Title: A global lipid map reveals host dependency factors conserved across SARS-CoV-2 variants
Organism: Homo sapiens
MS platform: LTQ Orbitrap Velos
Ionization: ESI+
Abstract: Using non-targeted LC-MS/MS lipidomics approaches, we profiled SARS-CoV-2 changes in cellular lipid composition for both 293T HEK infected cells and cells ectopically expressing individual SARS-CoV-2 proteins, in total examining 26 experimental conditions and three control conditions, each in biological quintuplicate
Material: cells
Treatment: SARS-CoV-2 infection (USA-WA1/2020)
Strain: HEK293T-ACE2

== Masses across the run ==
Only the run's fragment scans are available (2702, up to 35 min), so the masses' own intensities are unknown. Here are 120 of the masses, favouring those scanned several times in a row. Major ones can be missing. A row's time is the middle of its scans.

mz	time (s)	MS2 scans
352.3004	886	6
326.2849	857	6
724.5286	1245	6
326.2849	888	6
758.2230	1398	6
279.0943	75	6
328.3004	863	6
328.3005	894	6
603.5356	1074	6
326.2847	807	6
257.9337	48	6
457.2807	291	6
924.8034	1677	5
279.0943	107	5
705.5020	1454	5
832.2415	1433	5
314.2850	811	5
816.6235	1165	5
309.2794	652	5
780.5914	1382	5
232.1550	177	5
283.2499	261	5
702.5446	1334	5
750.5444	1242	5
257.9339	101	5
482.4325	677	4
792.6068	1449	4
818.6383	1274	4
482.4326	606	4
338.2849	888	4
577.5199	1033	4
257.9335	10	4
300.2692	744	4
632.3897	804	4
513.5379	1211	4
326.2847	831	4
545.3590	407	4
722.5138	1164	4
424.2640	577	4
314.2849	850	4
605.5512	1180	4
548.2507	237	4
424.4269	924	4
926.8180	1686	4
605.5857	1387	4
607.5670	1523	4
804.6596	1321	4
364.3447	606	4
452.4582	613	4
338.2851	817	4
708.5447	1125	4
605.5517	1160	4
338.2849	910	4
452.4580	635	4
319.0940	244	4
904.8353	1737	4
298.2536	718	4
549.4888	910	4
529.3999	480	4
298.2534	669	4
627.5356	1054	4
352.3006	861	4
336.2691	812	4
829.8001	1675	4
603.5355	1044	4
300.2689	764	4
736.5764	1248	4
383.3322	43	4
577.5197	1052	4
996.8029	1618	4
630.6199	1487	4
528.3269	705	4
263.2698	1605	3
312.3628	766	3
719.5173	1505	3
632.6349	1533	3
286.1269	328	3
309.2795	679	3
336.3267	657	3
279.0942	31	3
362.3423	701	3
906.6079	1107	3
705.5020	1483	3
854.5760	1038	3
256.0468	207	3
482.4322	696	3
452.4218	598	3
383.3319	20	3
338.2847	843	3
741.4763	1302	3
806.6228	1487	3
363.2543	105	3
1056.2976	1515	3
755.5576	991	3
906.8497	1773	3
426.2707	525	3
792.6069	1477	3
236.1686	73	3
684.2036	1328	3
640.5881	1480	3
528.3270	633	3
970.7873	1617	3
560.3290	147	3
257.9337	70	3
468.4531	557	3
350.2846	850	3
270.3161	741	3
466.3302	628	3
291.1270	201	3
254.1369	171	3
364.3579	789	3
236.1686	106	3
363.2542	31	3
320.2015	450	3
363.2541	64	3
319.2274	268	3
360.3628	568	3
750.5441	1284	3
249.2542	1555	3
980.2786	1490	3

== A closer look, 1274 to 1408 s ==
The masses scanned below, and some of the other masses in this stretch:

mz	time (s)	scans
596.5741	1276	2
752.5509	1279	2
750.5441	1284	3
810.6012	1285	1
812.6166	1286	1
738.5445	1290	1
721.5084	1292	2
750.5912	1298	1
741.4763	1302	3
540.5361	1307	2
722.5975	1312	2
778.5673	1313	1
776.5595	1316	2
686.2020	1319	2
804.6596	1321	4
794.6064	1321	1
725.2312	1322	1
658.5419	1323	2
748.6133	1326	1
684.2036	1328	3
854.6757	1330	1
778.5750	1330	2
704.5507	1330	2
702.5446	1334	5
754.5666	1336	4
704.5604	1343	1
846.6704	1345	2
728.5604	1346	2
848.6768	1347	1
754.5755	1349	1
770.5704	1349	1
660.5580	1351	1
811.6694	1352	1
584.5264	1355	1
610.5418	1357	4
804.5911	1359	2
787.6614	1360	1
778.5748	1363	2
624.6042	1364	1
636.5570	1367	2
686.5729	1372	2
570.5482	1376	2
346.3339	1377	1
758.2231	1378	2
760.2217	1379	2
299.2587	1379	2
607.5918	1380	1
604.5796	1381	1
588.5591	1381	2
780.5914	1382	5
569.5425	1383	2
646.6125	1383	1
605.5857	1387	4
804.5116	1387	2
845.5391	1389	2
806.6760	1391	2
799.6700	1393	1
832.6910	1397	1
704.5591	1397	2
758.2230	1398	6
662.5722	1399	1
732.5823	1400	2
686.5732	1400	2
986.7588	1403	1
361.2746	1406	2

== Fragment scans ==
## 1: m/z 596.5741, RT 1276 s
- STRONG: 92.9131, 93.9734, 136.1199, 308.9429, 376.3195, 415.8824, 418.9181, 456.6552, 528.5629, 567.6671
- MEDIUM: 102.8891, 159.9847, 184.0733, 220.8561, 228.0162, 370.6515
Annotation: Reads as inorganic or metal-containing ion. Confidence 0.65.

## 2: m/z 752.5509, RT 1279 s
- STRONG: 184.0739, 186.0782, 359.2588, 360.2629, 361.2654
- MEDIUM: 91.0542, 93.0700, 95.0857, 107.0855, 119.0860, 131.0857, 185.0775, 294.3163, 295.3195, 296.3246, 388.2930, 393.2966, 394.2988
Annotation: Fragments with one fitting formula: 131.0857 C10H11+, 119.0860 C9H11+, 107.0855 C8H11+, 95.0857 C7H11+, 93.0700 C7H9+, 91.0542 C7H7+. Commonly read as 91.0542 (benzyl or tropylium), though other structures fit.

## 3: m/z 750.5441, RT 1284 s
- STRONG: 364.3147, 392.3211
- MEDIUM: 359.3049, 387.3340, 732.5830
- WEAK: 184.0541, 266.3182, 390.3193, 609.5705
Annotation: Best ion formula, uncertain: C43H77NO7P+. Confidence 0.62.

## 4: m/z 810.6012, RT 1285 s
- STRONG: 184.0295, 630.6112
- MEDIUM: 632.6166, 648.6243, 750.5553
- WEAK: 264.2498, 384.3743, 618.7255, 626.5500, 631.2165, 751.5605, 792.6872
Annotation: Best ion formula, uncertain: C46H85NO8P+. Confidence 0.73. Likely class: Glycerophospholipids.
Peak formulas, by exact mass:
- m/z 750.5553 C44H79O7P+•
- m/z 184.0295 C8H9O3P+•

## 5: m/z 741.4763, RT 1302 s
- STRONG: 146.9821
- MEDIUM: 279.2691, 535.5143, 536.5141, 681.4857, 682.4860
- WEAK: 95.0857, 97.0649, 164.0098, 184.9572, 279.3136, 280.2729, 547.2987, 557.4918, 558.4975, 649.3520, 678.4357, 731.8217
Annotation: Fragments with one fitting formula: 97.0649 C6H9O+, 95.0857 C7H11+.

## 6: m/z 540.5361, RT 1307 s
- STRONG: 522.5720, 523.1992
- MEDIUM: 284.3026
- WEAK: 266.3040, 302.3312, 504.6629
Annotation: Best ion formula, uncertain: C34H70NO3+. Some main peaks are unassigned, so the spectrum may be mixed.

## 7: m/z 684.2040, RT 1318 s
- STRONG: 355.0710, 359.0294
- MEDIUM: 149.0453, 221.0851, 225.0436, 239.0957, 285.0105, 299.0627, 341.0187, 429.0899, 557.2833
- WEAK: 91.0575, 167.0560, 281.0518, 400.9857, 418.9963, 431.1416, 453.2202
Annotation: Reads as siloxane background ion. Confidence 0.95.

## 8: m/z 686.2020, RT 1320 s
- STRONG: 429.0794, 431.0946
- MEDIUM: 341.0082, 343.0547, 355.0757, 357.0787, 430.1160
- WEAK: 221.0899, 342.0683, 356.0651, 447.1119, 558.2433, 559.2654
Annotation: Reads as siloxane background ion. This scan alone may not settle the call. Confidence 0.93.

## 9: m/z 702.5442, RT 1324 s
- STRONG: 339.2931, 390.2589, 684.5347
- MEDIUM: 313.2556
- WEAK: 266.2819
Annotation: Best ion formula, uncertain: C39H77NO7P+. Confidence 0.81. Likely class: Glycerophospholipids.
Peak formulas, by exact mass:
- m/z 684.5347 C39H75NO6P+
- m/z 339.2931 C24H37N+•

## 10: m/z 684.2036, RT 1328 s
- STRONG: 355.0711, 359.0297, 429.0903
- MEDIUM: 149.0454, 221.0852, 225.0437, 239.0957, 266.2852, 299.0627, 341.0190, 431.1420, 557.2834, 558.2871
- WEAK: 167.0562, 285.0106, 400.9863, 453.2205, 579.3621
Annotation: Reads as siloxane background ion. Confidence 0.95.

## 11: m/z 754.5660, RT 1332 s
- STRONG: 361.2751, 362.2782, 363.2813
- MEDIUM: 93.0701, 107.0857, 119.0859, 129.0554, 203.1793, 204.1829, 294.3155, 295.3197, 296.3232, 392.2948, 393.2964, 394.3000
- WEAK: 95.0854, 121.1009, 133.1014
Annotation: Fragments with one fitting formula: 133.1014 C10H13+, 129.0554 C6H9O3+, 121.1009 C9H13+, 119.0859 C9H11+, 107.0857 C8H11+, 95.0854 C7H11+, 93.0701 C7H9+.

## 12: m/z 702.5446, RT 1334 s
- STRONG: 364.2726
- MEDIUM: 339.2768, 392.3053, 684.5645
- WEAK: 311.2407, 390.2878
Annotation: Best ion formula, uncertain: C39H77NO7P+. This scan alone may not settle the call.

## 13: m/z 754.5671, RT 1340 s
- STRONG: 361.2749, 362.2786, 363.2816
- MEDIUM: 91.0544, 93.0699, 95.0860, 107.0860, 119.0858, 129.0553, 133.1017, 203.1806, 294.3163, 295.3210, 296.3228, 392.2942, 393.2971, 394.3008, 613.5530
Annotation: Fragments with one fitting formula: 133.1017 C10H13+, 129.0553 C6H9O3+, 119.0858 C9H11+, 107.0860 C8H11+, 95.0860 C7H11+, 93.0699 C7H9+, 91.0544 C7H7+.

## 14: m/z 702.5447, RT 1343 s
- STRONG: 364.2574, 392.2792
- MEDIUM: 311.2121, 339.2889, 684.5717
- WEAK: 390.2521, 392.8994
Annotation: Composition C39H77NO7P+; not identified further. This scan alone may not settle the call.

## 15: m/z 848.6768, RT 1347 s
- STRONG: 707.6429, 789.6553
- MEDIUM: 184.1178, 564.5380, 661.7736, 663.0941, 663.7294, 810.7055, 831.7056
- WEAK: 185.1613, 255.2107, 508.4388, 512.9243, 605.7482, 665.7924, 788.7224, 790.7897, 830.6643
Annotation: Best ion formula, uncertain: C54H90NO6+.

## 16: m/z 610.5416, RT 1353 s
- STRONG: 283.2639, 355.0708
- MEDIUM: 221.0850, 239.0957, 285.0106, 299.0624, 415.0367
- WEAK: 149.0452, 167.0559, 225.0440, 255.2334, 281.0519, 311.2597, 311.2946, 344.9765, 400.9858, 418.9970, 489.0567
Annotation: Reads as siloxane background ion. Confidence 0.95.

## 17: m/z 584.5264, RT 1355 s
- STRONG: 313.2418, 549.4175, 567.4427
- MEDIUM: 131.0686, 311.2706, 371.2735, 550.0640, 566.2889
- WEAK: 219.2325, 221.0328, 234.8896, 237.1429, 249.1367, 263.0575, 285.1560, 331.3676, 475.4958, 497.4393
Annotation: Best ion formula, uncertain: C35H70NO5+. Some main peaks are unassigned, so the spectrum may be mixed.

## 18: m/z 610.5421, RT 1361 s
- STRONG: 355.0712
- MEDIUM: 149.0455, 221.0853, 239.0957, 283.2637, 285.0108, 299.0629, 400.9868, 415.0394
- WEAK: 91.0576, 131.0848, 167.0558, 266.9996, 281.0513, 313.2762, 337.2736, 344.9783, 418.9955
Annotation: Reads as siloxane background ion. Confidence 0.95.

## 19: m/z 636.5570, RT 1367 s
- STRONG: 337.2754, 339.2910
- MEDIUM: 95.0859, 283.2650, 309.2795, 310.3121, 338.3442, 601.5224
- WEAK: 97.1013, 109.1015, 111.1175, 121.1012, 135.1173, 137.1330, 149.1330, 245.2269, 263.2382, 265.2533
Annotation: Best ion formula, uncertain: C39H74NO5+. Confidence 0.87. Likely class: Glycerolipids. This scan alone may not settle the call.
Peak formulas, by exact mass:
- m/z 601.5224 C39H69O4+
- m/z 339.2910 C21H39O3+
- m/z 337.2754 C21H37O3+
- m/z 310.3121 C20H40NO+
- m/z 309.2795 C20H37O2+
- m/z 283.2650 C18H35O2+
- m/z 265.2533 C18H33O+
- m/z 263.2382 C18H31O+
- m/z 245.2269 C18H29+
- m/z 149.1330 C11H17+
- m/z 137.1330 C10H17+
- m/z 135.1173 C10H15+
- m/z 121.1012 C9H13+
- m/z 111.1175 C8H15+
- m/z 109.1015 C8H13+
- m/z 97.1013 C7H13+
- m/z 95.0859 C7H11+

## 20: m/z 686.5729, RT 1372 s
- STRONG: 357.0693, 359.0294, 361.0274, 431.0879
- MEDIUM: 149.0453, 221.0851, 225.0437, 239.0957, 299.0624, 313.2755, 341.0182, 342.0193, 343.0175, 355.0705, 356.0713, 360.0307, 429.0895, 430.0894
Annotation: Composition C43H76NO5+; not identified further.

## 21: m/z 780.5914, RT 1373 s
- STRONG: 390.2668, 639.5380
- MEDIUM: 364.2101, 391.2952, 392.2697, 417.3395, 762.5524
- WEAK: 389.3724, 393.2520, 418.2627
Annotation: Best ion formula, uncertain: C45H83NO7P+.

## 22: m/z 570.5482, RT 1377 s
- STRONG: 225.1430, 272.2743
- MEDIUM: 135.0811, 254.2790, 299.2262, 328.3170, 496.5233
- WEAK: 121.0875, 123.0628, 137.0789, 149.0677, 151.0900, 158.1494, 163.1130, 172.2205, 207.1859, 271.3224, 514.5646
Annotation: Best ion formula, uncertain: C35H72NO4+. This scan alone may not settle the call. Some main peaks are unassigned, so the spectrum may be mixed.

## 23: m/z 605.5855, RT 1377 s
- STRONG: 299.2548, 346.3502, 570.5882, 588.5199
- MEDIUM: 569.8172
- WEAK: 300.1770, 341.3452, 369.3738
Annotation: Reads as inorganic or metal-containing ion. This scan alone may not settle the call. Confidence 0.78.

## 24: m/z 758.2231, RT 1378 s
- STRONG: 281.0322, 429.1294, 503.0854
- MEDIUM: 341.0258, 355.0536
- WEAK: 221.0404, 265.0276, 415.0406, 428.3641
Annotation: Reads as siloxane background ion. This scan alone may not settle the call. Confidence 0.93.

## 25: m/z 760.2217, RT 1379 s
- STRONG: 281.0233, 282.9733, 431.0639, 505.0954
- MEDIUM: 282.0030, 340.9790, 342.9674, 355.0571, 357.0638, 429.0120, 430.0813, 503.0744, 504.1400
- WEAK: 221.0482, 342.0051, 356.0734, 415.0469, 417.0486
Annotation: Reads as siloxane background ion. This scan alone may not settle the call. Confidence 0.93.

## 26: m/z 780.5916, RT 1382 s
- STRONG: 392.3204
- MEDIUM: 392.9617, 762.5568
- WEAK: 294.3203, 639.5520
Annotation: Best ion formula, uncertain: C45H83NO7P+. Confidence 0.58.
Peak formulas, by exact mass:
- m/z 762.5568 C45H79O7P+•

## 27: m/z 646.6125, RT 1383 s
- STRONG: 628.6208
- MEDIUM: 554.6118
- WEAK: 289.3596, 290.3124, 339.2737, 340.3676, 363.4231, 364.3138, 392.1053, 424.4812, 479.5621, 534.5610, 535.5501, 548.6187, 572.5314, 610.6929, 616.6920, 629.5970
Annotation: Best ion formula, uncertain: C42H80NO3+. This scan alone may not settle the call. Some main peaks are unassigned, so the spectrum may be mixed.

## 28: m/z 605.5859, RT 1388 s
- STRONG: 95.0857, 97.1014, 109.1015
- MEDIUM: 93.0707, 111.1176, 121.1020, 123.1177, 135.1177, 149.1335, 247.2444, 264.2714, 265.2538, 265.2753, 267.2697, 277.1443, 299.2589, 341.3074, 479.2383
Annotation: Fragments with one fitting formula: 149.1335 C11H17+, 135.1177 C10H15+, 123.1177 C9H15+, 121.1020 C9H13+, 111.1176 C8H15+, 109.1015 C8H13+, 97.1014 C7H13+, 95.0857 C7H11+, 93.0707 C7H9+. Tentative formulas, best first: C40H77O3+ 0.38.

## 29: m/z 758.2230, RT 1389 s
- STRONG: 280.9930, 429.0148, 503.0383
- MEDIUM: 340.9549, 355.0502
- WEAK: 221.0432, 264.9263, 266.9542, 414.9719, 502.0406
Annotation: Reads as siloxane background ion. This scan alone may not settle the call. Confidence 0.93.

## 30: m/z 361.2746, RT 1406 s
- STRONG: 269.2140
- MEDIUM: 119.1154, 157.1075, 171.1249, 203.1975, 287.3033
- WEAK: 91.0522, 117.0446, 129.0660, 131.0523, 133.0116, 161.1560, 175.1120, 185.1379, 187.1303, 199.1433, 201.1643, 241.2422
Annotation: Best ion formula, uncertain: C23H37O3+. Some main peaks are unassigned, so the spectrum may be mixed.

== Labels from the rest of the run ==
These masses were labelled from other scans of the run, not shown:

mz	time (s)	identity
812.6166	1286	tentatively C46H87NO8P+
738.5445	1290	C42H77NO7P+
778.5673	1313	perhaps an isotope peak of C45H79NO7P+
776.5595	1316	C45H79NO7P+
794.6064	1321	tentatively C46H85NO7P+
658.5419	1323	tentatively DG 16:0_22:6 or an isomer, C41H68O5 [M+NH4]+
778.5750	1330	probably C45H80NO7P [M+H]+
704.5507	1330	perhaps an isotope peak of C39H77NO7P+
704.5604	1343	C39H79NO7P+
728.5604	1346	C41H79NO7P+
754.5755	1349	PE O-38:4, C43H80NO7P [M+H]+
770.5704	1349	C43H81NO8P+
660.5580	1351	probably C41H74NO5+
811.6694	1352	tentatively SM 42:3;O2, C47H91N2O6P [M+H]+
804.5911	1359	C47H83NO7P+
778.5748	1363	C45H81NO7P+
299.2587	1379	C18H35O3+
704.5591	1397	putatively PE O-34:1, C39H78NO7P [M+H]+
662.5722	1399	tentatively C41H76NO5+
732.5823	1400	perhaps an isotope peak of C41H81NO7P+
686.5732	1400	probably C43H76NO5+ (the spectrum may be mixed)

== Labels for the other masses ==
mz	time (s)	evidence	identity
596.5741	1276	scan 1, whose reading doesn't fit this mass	not assigned
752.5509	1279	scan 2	not assigned
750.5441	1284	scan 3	tentatively C43H77NO7P+
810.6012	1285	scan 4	tentatively C46H85NO8P+
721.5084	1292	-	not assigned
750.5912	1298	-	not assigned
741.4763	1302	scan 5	not assigned
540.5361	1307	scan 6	tentatively C34H70NO3+ (the spectrum may be mixed)
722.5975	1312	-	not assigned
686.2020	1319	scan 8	probably a siloxane background ion
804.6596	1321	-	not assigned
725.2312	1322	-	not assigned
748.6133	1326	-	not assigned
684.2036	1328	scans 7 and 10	probably a siloxane background ion
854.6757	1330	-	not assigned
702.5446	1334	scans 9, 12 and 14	tentatively C39H77NO7P+
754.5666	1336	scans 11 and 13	not assigned
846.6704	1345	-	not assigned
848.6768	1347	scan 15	tentatively C54H90NO6+
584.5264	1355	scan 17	tentatively C35H70NO5+ (the spectrum may be mixed)
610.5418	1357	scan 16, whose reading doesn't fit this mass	not assigned
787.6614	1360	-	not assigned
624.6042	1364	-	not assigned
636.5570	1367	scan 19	tentatively C39H74NO5+
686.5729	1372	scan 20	probably C43H76NO5+
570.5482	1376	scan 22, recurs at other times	tentatively C35H72NO4+ (the spectrum may be mixed) (perhaps background, or a peak's tail)
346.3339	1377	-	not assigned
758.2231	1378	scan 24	probably a siloxane background ion
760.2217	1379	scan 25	probably a siloxane background ion
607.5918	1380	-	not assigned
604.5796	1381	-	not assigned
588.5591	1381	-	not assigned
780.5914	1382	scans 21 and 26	tentatively C45H83NO7P+
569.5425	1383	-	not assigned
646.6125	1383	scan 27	tentatively C42H80NO3+ (the spectrum may be mixed)
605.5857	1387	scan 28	not assigned
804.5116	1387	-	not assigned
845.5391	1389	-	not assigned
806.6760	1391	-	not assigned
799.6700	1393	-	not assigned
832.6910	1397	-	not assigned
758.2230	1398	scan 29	probably a siloxane background ion
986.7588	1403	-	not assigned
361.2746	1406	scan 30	tentatively C23H37O3+ (the spectrum may be mixed)